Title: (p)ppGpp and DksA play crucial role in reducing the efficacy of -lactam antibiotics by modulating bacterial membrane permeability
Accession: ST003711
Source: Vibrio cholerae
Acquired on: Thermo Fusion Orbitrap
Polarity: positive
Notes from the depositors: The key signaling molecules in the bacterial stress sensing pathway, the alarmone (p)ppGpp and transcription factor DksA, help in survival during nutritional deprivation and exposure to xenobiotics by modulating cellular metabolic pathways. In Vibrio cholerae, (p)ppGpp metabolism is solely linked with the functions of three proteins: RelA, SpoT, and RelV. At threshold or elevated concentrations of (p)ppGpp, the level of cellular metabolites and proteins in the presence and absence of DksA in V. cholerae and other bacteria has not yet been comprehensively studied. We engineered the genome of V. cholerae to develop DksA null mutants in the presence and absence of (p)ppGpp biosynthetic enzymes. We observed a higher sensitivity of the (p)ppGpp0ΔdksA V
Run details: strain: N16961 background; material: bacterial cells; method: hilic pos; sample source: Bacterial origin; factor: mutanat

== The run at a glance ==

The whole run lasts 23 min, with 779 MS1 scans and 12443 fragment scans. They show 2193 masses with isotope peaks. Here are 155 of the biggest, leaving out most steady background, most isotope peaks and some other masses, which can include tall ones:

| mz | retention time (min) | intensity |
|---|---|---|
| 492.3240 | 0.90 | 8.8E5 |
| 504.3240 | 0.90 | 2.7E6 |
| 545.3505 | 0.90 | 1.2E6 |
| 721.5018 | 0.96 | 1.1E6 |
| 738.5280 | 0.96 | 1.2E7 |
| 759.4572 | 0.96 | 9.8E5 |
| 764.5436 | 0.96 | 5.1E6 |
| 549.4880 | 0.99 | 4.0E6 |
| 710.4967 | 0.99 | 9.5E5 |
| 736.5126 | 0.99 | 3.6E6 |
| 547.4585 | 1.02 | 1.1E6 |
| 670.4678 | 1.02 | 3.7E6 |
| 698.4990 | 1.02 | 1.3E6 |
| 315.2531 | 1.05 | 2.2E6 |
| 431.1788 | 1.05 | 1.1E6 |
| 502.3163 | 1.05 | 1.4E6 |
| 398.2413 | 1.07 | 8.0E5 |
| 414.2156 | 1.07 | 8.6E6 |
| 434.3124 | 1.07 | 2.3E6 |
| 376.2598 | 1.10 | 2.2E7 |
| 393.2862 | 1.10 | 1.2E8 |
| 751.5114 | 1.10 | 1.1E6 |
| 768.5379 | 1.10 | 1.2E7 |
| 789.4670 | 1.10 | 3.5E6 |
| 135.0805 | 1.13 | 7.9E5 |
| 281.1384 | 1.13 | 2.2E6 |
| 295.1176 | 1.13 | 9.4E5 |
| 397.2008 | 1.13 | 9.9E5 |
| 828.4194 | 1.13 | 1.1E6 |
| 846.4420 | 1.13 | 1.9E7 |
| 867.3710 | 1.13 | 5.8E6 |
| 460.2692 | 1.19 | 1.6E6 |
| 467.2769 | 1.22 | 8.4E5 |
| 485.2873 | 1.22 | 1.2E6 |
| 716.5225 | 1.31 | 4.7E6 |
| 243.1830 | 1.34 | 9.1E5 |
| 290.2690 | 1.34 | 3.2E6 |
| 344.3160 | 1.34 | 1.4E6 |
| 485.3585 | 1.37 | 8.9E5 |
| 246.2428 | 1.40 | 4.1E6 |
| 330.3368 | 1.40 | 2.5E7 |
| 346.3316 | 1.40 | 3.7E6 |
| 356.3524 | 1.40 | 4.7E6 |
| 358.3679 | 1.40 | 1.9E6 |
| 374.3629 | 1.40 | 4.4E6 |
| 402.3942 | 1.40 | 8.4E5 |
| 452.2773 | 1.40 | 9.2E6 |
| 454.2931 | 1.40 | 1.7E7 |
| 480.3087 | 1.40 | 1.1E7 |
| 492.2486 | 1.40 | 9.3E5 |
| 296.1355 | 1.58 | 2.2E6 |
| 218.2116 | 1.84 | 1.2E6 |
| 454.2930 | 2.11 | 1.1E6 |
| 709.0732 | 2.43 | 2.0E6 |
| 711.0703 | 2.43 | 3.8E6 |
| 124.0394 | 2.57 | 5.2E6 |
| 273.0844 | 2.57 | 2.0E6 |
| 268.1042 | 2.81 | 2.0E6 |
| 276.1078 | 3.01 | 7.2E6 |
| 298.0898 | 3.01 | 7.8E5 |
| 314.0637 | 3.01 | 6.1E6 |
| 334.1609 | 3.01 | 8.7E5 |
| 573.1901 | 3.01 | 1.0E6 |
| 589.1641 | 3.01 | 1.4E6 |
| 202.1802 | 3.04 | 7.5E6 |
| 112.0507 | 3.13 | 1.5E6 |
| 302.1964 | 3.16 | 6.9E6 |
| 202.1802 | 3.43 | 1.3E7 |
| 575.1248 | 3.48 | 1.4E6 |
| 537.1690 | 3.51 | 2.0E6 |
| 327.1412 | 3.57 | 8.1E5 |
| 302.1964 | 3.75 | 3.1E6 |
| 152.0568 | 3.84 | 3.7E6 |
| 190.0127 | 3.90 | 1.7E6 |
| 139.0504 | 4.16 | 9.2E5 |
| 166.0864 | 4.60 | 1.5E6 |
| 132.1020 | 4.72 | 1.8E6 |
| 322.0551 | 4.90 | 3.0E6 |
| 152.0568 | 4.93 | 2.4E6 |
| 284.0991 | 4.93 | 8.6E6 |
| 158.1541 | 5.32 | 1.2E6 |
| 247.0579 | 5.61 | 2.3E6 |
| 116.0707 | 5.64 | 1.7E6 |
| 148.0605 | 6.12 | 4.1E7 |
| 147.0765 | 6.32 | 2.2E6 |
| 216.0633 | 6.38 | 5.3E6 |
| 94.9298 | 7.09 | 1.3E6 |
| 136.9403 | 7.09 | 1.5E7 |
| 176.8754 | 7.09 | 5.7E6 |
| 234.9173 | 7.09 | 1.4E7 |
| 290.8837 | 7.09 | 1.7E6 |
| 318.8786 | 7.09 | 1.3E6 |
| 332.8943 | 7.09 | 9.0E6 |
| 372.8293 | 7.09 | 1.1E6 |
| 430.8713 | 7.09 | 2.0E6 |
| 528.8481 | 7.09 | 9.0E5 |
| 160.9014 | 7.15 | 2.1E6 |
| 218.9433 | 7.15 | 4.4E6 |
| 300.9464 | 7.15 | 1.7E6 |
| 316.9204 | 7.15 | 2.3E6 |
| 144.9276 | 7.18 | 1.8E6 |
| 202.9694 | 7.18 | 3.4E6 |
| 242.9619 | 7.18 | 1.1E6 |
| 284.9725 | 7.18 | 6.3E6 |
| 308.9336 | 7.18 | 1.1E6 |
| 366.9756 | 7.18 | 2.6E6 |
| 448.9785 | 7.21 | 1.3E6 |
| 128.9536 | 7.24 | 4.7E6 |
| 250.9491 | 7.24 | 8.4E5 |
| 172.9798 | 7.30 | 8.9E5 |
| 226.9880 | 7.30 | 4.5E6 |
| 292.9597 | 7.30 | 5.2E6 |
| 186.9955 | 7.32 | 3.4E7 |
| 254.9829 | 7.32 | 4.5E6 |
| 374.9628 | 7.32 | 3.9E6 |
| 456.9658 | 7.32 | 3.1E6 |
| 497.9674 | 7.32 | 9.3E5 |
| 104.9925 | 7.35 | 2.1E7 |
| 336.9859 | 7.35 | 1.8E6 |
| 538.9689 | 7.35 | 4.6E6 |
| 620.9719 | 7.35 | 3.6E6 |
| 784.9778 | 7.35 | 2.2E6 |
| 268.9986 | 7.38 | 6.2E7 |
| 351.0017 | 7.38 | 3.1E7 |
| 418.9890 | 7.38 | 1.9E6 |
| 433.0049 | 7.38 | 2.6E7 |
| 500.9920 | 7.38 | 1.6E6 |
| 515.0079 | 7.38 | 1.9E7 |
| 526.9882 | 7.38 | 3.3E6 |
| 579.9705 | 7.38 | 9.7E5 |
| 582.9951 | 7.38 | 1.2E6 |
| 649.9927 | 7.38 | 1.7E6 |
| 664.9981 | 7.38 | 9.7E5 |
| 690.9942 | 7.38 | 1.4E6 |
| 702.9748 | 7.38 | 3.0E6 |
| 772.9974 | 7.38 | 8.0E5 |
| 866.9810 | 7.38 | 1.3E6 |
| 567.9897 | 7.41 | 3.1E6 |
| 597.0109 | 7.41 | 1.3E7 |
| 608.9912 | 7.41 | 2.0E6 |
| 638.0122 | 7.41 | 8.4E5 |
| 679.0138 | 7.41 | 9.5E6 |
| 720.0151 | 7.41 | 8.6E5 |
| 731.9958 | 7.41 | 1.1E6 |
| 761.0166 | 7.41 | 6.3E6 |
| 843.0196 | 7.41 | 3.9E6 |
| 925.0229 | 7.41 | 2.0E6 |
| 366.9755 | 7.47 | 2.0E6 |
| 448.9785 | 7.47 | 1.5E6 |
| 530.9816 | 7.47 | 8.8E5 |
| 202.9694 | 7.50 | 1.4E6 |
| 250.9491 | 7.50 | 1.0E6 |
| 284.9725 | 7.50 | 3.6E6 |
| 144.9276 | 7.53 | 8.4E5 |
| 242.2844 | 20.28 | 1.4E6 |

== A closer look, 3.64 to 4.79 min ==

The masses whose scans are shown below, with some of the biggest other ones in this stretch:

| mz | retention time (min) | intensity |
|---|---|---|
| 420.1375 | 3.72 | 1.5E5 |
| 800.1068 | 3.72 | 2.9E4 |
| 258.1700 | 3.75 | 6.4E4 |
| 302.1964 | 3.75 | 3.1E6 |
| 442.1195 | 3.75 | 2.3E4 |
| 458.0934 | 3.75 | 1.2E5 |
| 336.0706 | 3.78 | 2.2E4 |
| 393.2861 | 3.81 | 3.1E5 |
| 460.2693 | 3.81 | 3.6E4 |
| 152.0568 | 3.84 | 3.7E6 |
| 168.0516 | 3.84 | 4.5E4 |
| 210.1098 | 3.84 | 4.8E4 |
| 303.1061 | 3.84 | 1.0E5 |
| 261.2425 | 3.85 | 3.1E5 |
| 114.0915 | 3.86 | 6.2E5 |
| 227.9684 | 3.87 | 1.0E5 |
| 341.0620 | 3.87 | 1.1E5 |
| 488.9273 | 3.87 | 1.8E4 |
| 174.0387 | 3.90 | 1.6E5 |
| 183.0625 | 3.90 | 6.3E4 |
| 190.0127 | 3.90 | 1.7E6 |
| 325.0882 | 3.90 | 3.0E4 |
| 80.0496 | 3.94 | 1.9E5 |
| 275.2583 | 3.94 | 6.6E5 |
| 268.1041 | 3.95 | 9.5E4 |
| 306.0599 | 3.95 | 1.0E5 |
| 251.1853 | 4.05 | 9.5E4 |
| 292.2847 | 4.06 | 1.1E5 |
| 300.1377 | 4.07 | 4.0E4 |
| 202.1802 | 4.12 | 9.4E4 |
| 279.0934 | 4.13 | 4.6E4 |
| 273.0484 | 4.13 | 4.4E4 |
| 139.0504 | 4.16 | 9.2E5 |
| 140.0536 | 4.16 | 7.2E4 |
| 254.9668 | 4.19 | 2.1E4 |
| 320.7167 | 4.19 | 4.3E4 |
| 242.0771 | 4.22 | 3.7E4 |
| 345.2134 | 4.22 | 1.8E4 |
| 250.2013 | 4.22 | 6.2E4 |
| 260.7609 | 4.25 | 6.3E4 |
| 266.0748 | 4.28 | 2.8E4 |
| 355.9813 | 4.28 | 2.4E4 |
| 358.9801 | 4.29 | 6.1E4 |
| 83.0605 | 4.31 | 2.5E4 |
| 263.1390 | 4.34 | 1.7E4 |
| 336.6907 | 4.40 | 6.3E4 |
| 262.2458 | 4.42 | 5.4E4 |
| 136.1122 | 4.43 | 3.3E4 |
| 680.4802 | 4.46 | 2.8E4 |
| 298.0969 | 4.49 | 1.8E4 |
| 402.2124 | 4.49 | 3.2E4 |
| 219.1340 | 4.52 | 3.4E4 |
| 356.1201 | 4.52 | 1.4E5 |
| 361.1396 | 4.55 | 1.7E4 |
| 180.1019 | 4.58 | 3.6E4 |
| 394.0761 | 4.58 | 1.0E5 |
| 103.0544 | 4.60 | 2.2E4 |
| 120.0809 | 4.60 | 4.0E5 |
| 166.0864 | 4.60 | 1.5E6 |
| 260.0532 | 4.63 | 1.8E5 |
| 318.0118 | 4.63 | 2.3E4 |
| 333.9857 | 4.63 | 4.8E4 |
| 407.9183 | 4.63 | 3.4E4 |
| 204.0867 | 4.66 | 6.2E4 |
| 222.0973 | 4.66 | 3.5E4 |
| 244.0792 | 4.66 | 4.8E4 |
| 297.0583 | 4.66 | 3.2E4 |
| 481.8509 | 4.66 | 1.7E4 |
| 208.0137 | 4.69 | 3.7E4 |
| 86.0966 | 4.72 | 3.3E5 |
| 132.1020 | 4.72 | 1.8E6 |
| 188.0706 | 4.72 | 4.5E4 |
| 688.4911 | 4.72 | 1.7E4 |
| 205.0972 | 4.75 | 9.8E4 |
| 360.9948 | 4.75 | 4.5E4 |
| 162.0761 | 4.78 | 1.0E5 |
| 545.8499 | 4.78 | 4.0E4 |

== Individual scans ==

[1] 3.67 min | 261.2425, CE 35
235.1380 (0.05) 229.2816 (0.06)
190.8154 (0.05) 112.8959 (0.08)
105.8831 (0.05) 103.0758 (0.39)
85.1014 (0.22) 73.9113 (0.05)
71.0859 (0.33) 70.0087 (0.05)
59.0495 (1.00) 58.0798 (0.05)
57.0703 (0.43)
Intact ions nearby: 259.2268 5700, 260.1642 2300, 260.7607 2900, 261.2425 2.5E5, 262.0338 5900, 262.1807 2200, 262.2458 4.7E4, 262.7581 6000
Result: Likely formula C15H32O3 ([M+H]+, ion C15H33O3+). Likely class: Organooxygen compounds.
Assigned peaks: m/z 103.0758 C5H11O2+ | m/z 85.1014 C6H13+ | m/z 71.0859 C5H11+ | m/z 59.0495 C3H7O+ | m/z 57.0703 C4H9+
Possible structures for C15H32O3 [M+H]+ (probability): 1-[2-(2-methoxyethoxy)ethoxy]decane, CCCCCCCCCCOCCOCCOC: 45% | other: 55%

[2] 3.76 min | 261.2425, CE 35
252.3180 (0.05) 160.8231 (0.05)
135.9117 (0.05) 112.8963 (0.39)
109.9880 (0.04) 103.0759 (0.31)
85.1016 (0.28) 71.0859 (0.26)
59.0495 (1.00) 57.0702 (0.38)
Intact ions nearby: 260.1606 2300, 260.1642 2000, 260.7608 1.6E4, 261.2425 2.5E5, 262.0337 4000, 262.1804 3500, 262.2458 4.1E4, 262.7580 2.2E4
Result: Likely formula C15H32O3 ([M+H]+, ion C15H33O3+). Likely class: Organooxygen compounds.
Assigned peaks: m/z 103.0759 C5H11O2+ | m/z 85.1016 C6H13+ | m/z 71.0859 C5H11+ | m/z 59.0495 C3H7O+ | m/z 57.0702 C4H9+
Possible structures for C15H32O3 [M+H]+ (probability): 1-[2-(2-methoxyethoxy)ethoxy]decane, CCCCCCCCCCOCCOCCOC: 45% | other: 55%

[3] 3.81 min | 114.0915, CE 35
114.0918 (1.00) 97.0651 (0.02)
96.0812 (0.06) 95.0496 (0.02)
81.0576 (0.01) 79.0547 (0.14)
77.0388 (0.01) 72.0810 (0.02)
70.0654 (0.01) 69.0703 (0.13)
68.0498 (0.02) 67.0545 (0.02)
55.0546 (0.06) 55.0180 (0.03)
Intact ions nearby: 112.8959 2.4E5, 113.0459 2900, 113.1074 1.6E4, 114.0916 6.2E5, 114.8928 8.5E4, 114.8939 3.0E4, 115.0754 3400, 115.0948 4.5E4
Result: The ion is C6H12NO+.
Assigned peaks: m/z 114.0918 precursor | m/z 97.0651 C6H9O+ (NH3 lost) | m/z 96.0812 C6H10N+ (H2O lost) | m/z 79.0547 C6H7+ (H2O + NH3 lost) | m/z 72.0810 C4H10N+ (C2H2O lost) | m/z 70.0654 C4H8N+ (C2H4O lost) | m/z 69.0703 C5H9+ (CH3NO lost) | m/z 68.0498 C4H6N+ (C2H6O lost) | m/z 67.0545 C5H7+ (CH5NO lost) | m/z 55.0546 C4H7+ (C2H5NO lost) | m/z 55.0180 C3H3O+ (C3H9N lost)

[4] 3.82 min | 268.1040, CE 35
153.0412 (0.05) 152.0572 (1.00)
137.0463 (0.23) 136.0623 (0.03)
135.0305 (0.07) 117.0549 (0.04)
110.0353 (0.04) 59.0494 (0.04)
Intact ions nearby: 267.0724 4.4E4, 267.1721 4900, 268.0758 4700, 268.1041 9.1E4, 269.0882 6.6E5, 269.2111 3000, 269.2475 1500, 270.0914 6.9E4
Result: [M+H]+ of C10H13N5O4. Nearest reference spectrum 2'-Deoxyguanosine, N=c1nc(O)c2ncn(C3CC(O)C(CO)O3)c2[nH]1; the fit is partial, so an isomer is as likely. Compound class: Nucleosides, nucleotides, and analogues / Purine nucleosides.
Assigned peaks: m/z 153.0412 C5H5N4O2+ | m/z 152.0572 C5H6N5O+ | m/z 135.0305 C5H3N4O+ | m/z 117.0549 C5H9O3+ | m/z 110.0353 C4H4N3O+

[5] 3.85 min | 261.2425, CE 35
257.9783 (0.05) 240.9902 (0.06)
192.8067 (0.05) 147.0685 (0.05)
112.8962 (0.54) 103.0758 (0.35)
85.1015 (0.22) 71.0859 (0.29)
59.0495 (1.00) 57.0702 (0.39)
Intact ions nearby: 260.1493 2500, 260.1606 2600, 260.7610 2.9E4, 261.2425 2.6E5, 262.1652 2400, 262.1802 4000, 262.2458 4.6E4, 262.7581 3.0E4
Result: Likely formula C15H32O3 ([M+H]+, ion C15H33O3+). Likely class: Organooxygen compounds.
Assigned peaks: m/z 103.0758 C5H11O2+ | m/z 85.1015 C6H13+ | m/z 71.0859 C5H11+ | m/z 59.0495 C3H7O+ | m/z 57.0702 C4H9+
Possible structures for C15H32O3 [M+H]+ (probability): 1-[2-(2-methoxyethoxy)ethoxy]decane, CCCCCCCCCCOCCOCCOC: 45% | other: 55%

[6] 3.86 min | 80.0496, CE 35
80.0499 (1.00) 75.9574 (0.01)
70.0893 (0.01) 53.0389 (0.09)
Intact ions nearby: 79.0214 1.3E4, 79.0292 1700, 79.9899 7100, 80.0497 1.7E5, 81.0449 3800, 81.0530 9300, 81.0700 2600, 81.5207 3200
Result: The ion is C5H6N+.
Assigned peaks: m/z 80.0499 precursor | m/z 53.0389 C4H5+ (HCN lost)

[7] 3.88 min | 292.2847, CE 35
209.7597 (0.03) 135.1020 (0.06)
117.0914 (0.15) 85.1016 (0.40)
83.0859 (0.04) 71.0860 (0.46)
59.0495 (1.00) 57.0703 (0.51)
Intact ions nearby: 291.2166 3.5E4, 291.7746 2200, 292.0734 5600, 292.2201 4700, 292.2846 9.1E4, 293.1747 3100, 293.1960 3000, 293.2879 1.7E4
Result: Likely formula C16H34O3 ([M+NH4]+, ion C16H38NO3+).
Assigned peaks: m/z 135.1020 C6H15O3+ | m/z 117.0914 C6H13O2+ | m/z 85.1016 C6H13+ | m/z 71.0860 C5H11+ | m/z 59.0495 C3H7O+ | m/z 57.0703 C4H9+

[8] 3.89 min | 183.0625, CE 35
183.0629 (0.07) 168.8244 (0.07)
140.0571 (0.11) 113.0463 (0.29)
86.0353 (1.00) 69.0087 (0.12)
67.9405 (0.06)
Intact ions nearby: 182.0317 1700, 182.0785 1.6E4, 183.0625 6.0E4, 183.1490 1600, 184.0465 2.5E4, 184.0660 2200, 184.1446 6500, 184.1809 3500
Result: Likely formula C5H6N6O2 ([M+H]+, ion C5H7N6O2+).
Assigned peaks: m/z 183.0629 precursor | m/z 69.0087 C2HN2O+

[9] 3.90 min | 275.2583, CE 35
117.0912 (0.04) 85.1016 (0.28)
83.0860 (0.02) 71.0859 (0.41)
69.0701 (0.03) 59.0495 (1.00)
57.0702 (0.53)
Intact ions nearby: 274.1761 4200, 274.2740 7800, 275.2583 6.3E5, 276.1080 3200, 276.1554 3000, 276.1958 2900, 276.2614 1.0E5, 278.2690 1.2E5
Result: Likely formula C16H34O3 ([M+H]+, ion C16H35O3+).
Assigned peaks: m/z 117.0912 C6H13O2+ | m/z 85.1016 C6H13+ | m/z 71.0859 C5H11+ | m/z 59.0495 C3H7O+ | m/z 57.0702 C4H9+
Possible structures for C16H34O3 [M+H]+ (probability): 1-(1-decoxypropan-2-yloxy)propan-2-ol, CCCCCCCCCCOCC(C)OCC(C)O: 11% | CC(C)CCCC(C)CCOCC(C)OCC(C)O (in silico): 8% | other: 81%

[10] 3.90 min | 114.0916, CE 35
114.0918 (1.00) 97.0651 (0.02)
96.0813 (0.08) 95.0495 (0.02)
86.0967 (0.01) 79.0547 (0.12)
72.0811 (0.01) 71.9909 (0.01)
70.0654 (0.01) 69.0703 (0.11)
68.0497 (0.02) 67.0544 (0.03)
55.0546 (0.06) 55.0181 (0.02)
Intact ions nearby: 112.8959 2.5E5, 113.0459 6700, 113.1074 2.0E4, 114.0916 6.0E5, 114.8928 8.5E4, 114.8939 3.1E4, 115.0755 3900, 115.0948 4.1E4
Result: The ion is C6H12NO+.
Assigned peaks: m/z 114.0918 precursor | m/z 97.0651 C6H9O+ (NH3 lost) | m/z 96.0813 C6H10N+ (H2O lost) | m/z 86.0967 C5H12N+ (CO lost) | m/z 79.0547 C6H7+ (H2O + NH3 lost) | m/z 72.0811 C4H10N+ (C2H2O lost) | m/z 70.0654 C4H8N+ (C2H4O lost) | m/z 69.0703 C5H9+ (CH3NO lost) | m/z 68.0497 C4H6N+ (C2H6O lost) | m/z 67.0544 C5H7+ (CH5NO lost) | m/z 55.0546 C4H7+ (C2H5NO lost) | m/z 55.0181 C3H3O+ (C3H9N lost)

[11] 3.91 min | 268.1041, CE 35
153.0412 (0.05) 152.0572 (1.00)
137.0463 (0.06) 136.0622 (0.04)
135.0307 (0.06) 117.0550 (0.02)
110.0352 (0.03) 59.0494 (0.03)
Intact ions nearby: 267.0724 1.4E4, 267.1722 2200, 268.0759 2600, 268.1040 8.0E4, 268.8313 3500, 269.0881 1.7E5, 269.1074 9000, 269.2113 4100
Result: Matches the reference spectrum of 2'-Deoxyguanosine. Formula C10H13N5O4, ion [M+H]+, structure C1(CO)OC(n2cnc3c(O)nc(=N)[nH]c32)CC1O. Isomers are not excluded. Compound class: Purine nucleosides.
Assigned peaks: m/z 153.0412 C5H5N4O2+ | m/z 152.0572 C5H6N5O+ (piece *n1cnc2c(O)nc(=N)[nH]c21) | m/z 135.0307 C5H3N4O+ | m/z 117.0550 C5H9O3+ (piece *C1CC(O)C(CO)O1) | m/z 110.0352 C4H4N3O+

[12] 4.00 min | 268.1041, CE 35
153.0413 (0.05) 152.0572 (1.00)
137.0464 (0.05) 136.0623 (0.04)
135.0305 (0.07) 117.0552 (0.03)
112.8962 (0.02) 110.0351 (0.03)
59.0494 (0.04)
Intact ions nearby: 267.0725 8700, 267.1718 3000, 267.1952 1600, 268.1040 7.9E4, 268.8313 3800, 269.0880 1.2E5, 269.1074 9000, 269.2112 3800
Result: [M+H]+, C10H13N5O4, N=c1nc(O)c2ncn(C3CC(O)C(CO)O3)c2[nH]1, 2'-Deoxyguanosine [level 2] Regioisomers cannot be ruled out by MS2. Class: Purine nucleosides.
Assigned peaks: m/z 153.0413 C5H5N4O2+ | m/z 152.0572 C5H6N5O+ (piece *n1cnc2c(O)nc(=N)[nH]c21) | m/z 135.0305 C5H3N4O+ | m/z 117.0552 C5H9O3+ (piece *C1CC(O)C(CO)O1) | m/z 110.0351 C4H4N3O+

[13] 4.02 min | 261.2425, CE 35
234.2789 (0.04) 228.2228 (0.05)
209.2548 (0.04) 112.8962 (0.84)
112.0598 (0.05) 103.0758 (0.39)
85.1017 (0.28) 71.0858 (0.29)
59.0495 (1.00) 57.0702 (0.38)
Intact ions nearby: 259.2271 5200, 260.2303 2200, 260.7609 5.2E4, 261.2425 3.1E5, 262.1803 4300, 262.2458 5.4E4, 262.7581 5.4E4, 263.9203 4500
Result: Likely formula C15H32O3 ([M+H]+, ion C15H33O3+). Likely class: Organooxygen compounds.
Assigned peaks: m/z 103.0758 C5H11O2+ | m/z 85.1017 C6H13+ | m/z 71.0858 C5H11+ | m/z 59.0495 C3H7O+ | m/z 57.0702 C4H9+
Possible structures for C15H32O3 [M+H]+ (probability): 1-[2-(2-methoxyethoxy)ethoxy]decane, CCCCCCCCCCOCCOCCOC: 45% | other: 55%

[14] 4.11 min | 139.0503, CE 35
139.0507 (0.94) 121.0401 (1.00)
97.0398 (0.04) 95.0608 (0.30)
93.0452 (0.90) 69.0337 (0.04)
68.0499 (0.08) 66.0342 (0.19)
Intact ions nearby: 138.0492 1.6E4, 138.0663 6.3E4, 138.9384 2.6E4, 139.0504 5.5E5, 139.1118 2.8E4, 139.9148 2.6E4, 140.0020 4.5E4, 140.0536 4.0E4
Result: [M+H]+, C6H6N2O2, O=C(O)C=Cc1c[nH]cn1, Urocanic acid [level 2] Isomers are not excluded. Class: Organoheterocyclic compounds > Azoles.
Assigned peaks: m/z 139.0507 precursor | m/z 121.0401 C6H5N2O+ (H2O lost) | m/z 97.0398 C4H5N2O+ (C2H2O lost) | m/z 95.0608 C5H7N2+ (CO2 lost) | m/z 93.0452 C5H5N2+ (CH2O2 lost) | m/z 68.0499 C4H6N+ (C2HNO2 lost) | m/z 66.0342 C4H4N+ (C2H3NO2 lost)

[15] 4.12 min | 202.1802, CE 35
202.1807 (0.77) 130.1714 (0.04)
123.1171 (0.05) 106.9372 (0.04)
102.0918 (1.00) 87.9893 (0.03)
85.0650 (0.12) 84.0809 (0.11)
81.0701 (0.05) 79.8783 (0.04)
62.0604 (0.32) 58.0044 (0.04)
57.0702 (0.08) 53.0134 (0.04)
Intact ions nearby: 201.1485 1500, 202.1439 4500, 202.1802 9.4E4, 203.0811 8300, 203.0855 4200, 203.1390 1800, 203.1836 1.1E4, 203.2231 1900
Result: Level 2: 4-Hydroxy-1-(2-hydroxyethyl)-2,2,6,6-tetramethylpiperidine | C11H23NO2 | [M+H]+ | CC1(C)CC(O)CC(C)(C)N1CCO.
Assigned peaks: m/z 202.1807 precursor | m/z 123.1171 C9H15+ | m/z 102.0918 C5H12NO+ | m/z 85.0650 C5H9O+ | m/z 84.0809 C5H10N+ tetrahydropyridinium (piperidine type) | m/z 81.0701 C6H9+ | m/z 62.0604 C2H8NO+ | m/z 57.0702 C4H9+

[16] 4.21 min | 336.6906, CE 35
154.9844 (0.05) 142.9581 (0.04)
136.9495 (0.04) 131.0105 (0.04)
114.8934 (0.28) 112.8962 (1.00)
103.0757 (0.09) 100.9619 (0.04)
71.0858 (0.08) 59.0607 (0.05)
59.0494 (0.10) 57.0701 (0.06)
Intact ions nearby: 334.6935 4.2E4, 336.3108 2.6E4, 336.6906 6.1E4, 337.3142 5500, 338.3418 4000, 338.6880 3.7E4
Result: Reads as inorganic or metal-containing ion.

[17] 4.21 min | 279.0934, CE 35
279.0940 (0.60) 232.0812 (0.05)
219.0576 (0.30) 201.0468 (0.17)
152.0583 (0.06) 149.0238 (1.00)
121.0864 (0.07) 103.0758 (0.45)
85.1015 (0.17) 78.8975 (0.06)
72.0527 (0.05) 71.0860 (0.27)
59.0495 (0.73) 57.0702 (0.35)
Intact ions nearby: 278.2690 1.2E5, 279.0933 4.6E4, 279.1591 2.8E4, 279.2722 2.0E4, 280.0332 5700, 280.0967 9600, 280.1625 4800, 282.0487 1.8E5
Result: Tentative composition C18H16OP+. The spectrum may be mixed.

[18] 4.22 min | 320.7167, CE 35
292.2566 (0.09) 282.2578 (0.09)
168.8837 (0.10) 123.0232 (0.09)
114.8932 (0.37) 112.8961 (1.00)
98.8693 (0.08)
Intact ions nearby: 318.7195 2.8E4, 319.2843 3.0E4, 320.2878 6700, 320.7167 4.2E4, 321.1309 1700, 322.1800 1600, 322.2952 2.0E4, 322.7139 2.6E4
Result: Reads as inorganic or metal-containing ion.

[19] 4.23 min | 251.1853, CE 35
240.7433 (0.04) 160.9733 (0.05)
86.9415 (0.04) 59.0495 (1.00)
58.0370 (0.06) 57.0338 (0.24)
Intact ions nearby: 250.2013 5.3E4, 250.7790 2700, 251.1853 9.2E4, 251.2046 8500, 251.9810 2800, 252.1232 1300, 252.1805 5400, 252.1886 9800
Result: [M+H]+ of C12H26O5; best candidate, uncertain: Tetrapropylene glycol, CC(O)COC(C)COC(C)COC(C)CO. Likely class: Organooxygen compounds.
Assigned peaks: m/z 59.0495 C3H7O+ | m/z 57.0338 C3H5O+
Possible structures for C12H26O5 [M+H]+ (probability): Tetrapropylene glycol, CC(O)COC(C)COC(C)COC(C)CO: 65% | CC(O)COC(C)COCC(C)OCC(C)O: 8% | other: 27%

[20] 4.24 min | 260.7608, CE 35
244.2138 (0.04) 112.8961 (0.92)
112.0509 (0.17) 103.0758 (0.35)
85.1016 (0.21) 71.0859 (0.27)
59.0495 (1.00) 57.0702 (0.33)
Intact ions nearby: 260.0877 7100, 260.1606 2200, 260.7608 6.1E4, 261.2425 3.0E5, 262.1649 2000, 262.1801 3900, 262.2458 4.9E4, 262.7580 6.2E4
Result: No annotation. The spectrum may be mixed.

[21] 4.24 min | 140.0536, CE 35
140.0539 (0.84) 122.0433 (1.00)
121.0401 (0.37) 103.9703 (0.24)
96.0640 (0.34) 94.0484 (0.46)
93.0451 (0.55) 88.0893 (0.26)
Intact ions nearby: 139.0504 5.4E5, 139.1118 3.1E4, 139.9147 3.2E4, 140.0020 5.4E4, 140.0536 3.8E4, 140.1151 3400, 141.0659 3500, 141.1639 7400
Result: The ion is C6H7N2O2+. What was isolated is the M+1 isotope of that ion. The spectrum may be mixed.

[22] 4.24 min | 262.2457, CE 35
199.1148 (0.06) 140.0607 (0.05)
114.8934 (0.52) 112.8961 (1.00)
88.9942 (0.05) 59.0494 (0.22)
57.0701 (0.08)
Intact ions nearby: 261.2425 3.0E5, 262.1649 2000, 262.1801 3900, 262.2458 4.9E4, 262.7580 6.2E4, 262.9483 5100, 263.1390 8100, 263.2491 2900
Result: The ion is C15H33O3+. What was isolated is the M+1 isotope of that ion. The spectrum may be mixed.

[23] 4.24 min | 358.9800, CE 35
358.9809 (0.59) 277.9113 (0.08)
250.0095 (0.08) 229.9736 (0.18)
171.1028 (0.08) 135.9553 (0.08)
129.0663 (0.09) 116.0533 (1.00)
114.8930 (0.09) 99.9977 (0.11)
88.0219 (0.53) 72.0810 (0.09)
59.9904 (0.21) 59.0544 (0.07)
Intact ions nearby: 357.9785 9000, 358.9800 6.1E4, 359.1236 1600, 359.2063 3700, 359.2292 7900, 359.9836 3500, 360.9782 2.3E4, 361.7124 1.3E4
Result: Unknown.

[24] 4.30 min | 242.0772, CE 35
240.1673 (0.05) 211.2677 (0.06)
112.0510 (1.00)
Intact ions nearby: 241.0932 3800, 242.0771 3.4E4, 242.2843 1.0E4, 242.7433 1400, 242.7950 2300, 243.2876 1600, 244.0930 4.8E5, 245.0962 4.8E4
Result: The ion is C9H12N3O5+.
Assigned peaks: m/z 112.0510 C4H6N3O+

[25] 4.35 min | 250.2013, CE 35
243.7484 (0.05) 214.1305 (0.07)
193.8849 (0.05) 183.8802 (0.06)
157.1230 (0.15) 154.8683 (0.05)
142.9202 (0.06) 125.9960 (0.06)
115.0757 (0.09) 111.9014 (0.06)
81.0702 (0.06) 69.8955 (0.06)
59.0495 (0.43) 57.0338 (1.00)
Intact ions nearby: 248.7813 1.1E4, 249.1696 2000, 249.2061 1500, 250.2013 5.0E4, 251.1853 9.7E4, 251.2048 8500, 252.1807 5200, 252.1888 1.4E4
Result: Likely formula C12H24O4 ([M+NH4]+, ion C12H28NO4+).
Assigned peaks: m/z 157.1230 C9H17O2+ | m/z 115.0757 C6H11O2+ | m/z 81.0702 C6H9+ | m/z 59.0495 C3H7O+ | m/z 57.0338 C3H5O+

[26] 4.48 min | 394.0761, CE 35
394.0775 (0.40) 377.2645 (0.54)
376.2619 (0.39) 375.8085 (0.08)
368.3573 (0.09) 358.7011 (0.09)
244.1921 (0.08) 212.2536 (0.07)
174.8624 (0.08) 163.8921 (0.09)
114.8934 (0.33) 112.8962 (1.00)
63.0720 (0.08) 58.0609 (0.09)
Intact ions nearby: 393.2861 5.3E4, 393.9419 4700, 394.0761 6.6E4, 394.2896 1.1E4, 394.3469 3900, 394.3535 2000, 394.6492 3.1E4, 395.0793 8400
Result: The ion is C13H17KN5O7+. Another ion of the same compound would help confirm this. Some main peaks are unassigned, so the spectrum may be mixed.

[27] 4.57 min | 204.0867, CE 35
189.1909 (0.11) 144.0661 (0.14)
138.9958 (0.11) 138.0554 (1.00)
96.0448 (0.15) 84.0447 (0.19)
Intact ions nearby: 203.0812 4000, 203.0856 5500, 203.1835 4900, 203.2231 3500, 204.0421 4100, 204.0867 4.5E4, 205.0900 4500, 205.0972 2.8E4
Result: The ion is C8H14NO5+.
Assigned peaks: m/z 144.0661 C6H10NO3+ (C2H4O2 lost) | m/z 138.0554 C7H8NO2+ | m/z 96.0448 C5H6NO+ | m/z 84.0447 C4H6NO+
Possible structures (probability): N-acetylglucosamine, CC(=O)NC1C(O)OC(CO)C(O)C1O as [M+H-H2O]+: 11% | CC(=O)NC1C2OCC(O2)C(O)C1O as [M+H]+: 9% | other: 80%

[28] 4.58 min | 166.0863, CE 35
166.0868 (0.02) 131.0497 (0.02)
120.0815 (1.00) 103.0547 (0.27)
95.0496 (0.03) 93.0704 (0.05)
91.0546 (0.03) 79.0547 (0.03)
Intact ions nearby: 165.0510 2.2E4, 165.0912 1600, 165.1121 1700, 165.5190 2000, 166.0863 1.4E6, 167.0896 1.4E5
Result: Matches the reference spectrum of Phenylalanine. Formula C9H11NO2, ion [M+H]+, structure c1ccccc1CC(N)C(=O)O. Isomers are not excluded. Belongs to Organic acids and derivatives > Carboxylic acids and derivatives.
Assigned peaks: m/z 166.0868 precursor | m/z 120.0815 C8H10N+ (CH2O2 lost) | m/z 103.0547 C8H7+ (CH5NO2 lost) | m/z 95.0496 C6H7O+ (C3H5NO lost) | m/z 93.0704 C7H9+ (C2H3NO2 lost) | m/z 91.0546 C7H7+ (C2H5NO2 lost) | m/z 79.0547 C6H7+ (C3H5NO2 lost)

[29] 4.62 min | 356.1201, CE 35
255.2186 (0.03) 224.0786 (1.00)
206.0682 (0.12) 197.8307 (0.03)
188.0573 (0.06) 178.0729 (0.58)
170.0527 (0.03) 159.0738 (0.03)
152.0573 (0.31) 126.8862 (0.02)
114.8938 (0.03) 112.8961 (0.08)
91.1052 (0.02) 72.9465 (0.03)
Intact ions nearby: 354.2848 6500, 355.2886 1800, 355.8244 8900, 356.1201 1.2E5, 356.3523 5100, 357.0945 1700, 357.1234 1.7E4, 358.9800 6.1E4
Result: Likely formula C13H17N5O7 ([M+H]+, ion C13H18N5O7+). Likely class: Purine nucleosides.
Assigned peaks: m/z 224.0786 C8H10N5O3+ | m/z 206.0682 C8H8N5O2+ | m/z 188.0573 C8H6N5O+ | m/z 178.0729 C7H8N5O+ | m/z 152.0573 C5H6N5O+
Possible structures for C13H17N5O7 [M+H]+ (probability): CC(Nc1nc(O)c2ncn(C3OC(CO)C(O)C3O)c2n1)C(=O)O: 24% | O=C(O)CCNc1nc2c(ncn2C2OC(CO)C(O)C2O)c(=O)[nH]1: 4% | CC(=O)C(O)Nc1nc2c(ncn2C2OC(CO)C(O)C2O)c(=O)[nH]1 (in silico): 4% | other: 68%

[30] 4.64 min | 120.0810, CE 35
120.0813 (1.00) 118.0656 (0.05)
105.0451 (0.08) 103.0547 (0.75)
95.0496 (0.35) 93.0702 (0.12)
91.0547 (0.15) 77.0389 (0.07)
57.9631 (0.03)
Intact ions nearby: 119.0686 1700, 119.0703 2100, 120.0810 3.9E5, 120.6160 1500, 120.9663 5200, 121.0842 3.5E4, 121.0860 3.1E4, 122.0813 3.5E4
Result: Comes out with scan 28, whose fragments include this mass, so it may be a piece broken off in the ion source. From this scan alone: The ion is C8H10N+. May be an in-source fragment.
Assigned peaks: m/z 120.0813 precursor | m/z 103.0547 C8H7+ (NH3 lost) | m/z 93.0702 C7H9+ (HCN lost) | m/z 91.0547 C7H7+ (CH3N lost) | m/z 77.0389 C6H5+ (C2H5N lost)

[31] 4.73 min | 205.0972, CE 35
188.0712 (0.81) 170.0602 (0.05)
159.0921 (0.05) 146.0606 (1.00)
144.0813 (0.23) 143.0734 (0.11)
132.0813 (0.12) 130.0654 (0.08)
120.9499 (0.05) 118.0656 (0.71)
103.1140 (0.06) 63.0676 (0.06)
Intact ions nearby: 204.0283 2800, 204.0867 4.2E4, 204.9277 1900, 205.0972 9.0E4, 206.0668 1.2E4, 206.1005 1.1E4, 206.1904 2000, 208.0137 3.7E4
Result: [M+H]+, C11H12N2O2, NC(Cc1c[nH]c2ccccc12)C(=O)O, Tryptophan [level 2] Stereochemistry is not determined. Compound class: Organoheterocyclic compounds / Indoles and derivatives.
Assigned peaks: m/z 188.0712 C11H10NO2+ (NH3 lost) | m/z 170.0602 C11H8NO+ (H2O + NH3 lost) | m/z 159.0921 C10H11N2+ tryptophan immonium | m/z 146.0606 C9H8NO+ (C2H5NO lost) | m/z 144.0813 C10H10N+ (CH3NO2 lost) | m/z 143.0734 C10H9N+• | m/z 132.0813 C9H10N+ (piece *Cc1c[nH]c2ccccc12) | m/z 130.0654 C9H8N+ indolylmethyl (quinolinium) | m/z 118.0656 C8H8N+ (piece *c1c[nH]c2ccccc12)

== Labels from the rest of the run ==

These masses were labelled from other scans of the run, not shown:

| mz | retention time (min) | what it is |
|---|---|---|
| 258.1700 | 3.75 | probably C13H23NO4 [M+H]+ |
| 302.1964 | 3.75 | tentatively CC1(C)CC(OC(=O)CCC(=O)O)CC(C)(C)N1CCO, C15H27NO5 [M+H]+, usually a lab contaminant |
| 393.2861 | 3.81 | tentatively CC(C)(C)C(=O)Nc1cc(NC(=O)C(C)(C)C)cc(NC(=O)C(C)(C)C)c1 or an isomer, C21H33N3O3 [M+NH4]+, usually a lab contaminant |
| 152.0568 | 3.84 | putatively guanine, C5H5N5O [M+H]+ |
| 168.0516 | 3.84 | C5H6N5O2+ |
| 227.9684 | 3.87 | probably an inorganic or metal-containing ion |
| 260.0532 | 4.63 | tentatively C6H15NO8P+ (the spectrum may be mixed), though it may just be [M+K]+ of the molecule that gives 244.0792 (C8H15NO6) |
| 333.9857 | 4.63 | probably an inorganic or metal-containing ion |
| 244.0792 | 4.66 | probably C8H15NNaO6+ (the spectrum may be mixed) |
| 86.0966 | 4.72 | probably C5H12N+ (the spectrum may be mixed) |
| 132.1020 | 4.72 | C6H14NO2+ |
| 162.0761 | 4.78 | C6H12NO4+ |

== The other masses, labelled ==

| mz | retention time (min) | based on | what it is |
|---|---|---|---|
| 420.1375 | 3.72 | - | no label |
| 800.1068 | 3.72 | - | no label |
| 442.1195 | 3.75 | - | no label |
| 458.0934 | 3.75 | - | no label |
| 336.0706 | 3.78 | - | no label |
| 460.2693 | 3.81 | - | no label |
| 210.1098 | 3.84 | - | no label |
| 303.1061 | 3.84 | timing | probably [2M+H]+ of the molecule that gives 152.0568 (putatively guanine) |
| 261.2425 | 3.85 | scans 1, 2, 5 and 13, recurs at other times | probably C15H32O3 [M+H]+ (perhaps background, or a peak's tail) |
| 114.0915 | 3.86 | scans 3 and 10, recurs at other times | C6H12NO+ (perhaps background, or a peak's tail) |
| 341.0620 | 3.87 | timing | probably [2M+K]+ of the molecule that gives 152.0568 (putatively guanine) |
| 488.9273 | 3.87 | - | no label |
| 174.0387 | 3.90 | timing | probably [M+Na]+ of the molecule that gives 152.0568 (putatively guanine) |
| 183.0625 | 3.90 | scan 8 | probably C5H6N6O2 [M+H]+ |
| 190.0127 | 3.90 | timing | probably [M+K]+ of the molecule that gives 152.0568 (putatively guanine) |
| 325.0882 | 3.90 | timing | probably [2M+Na]+ of the molecule that gives 152.0568 (putatively guanine) |
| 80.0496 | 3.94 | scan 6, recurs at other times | C5H6N+ (perhaps background, or a peak's tail) |
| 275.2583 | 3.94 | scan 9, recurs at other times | probably C16H34O3 [M+H]+ (perhaps background, or a peak's tail) |
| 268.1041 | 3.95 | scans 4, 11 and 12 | putatively 2'-Deoxyguanosine, C10H13N5O4 [M+H]+ |
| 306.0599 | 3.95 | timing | probably [M+K]+ of the molecule that gives 268.1041 (putatively 2'-Deoxyguanosine) |
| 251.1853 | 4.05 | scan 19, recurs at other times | tentatively Tetrapropylene glycol, C12H26O5 [M+H]+, usually a lab contaminant (perhaps background, or a peak's tail) |
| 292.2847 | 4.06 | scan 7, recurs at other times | probably C16H34O3 [M+NH4]+ (perhaps background, or a peak's tail) |
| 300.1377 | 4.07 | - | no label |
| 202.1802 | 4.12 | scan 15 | putatively 4-Hydroxy-1-(2-hydroxyethyl)-2,2,6,6-tetramethylpiperidine, C11H23NO2 [M+H]+, usually a lab contaminant |
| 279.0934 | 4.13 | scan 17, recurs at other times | tentatively C18H16OP+ (the spectrum may be mixed) (perhaps background, or a peak's tail) |
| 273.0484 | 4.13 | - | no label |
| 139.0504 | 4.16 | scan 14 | putatively Urocanic acid, C6H6N2O2 [M+H]+ |
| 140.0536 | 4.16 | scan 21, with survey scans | probably an isotope peak of 139.0504 |
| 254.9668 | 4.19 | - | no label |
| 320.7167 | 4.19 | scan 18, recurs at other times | probably an inorganic or metal-containing ion (perhaps background, or a peak's tail) |
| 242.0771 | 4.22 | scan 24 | C9H12N3O5+ |
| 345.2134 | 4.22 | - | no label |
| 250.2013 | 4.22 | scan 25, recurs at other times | probably C12H24O4 [M+NH4]+ (perhaps background, or a peak's tail) |
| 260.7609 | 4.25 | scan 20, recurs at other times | no label (perhaps background, or a peak's tail) |
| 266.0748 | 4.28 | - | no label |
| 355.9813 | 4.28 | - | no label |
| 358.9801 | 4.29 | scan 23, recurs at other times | no label (perhaps background, or a peak's tail) |
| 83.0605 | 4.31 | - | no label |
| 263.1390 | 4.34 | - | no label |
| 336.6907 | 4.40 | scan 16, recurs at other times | probably an inorganic or metal-containing ion (perhaps background, or a peak's tail) |
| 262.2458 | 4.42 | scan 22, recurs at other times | perhaps an isotope peak of C15H33O3+ (perhaps background, or a peak's tail) |
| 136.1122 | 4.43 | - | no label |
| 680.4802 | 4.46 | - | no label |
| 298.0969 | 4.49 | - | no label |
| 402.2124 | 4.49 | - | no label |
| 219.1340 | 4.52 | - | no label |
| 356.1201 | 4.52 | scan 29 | probably C13H17N5O7 [M+H]+ |
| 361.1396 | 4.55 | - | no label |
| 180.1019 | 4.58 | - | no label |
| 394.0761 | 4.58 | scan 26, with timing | probably [M+K]+ of the molecule that gives 356.1201 (C13H17N5O7) |
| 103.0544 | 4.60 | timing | probably an in-source fragment of the molecule that gives 166.0864 (putatively Phenylalanine) |
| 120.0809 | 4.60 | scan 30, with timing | C8H10N+, probably an in-source fragment of the molecule that gives 166.0864 (putatively Phenylalanine) |
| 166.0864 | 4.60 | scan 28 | putatively Phenylalanine, C9H11NO2 [M+H]+ |
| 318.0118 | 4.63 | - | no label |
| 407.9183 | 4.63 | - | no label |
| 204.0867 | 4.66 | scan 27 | C8H14NO5+ |
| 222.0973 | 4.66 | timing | probably [M+H]+ of the molecule that gives 244.0792 (C8H15NO6) |
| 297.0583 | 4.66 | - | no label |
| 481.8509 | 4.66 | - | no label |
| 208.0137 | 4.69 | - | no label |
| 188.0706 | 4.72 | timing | probably [M+H-NH3]+ of the molecule that gives 205.0972 (putatively Tryptophan) |
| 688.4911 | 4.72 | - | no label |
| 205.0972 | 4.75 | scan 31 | putatively Tryptophan, C11H12N2O2 [M+H]+ |
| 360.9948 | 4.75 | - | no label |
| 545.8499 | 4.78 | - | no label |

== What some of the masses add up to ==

- At 3.84 min, 6 masses probably come from one molecule, putatively guanine (C5H5N5O): 152.0568 [M+H]+, 174.0387 [M+Na]+, 190.0127 [M+K]+, 303.1061 [2M+H]+, 325.0882 [2M+Na]+ and 341.0620 [2M+K]+.
- At 3.95 min, 2 masses probably come from one molecule, putatively 2'-Deoxyguanosine (C10H13N5O4): 268.1041 [M+H]+ and 306.0599 [M+K]+.
- At 4.52 min, 2 masses probably come from one molecule, C13H17N5O7: 356.1201 [M+H]+ and 394.0761 [M+K]+.
- At 4.60 min, 3 masses probably come from one molecule, putatively Phenylalanine (C9H11NO2): 166.0864 [M+H]+, 103.0544 fragment and 120.0809 fragment.
- At 4.66 min, 2 masses probably come from one molecule, C8H15NO6: 244.0792 [M+Na]+ and 222.0973 [M+H]+.
- At 4.75 min, 2 masses probably come from one molecule, putatively Tryptophan (C11H12N2O2): 205.0972 [M+H]+ and 188.0706 [M+H-NH3]+.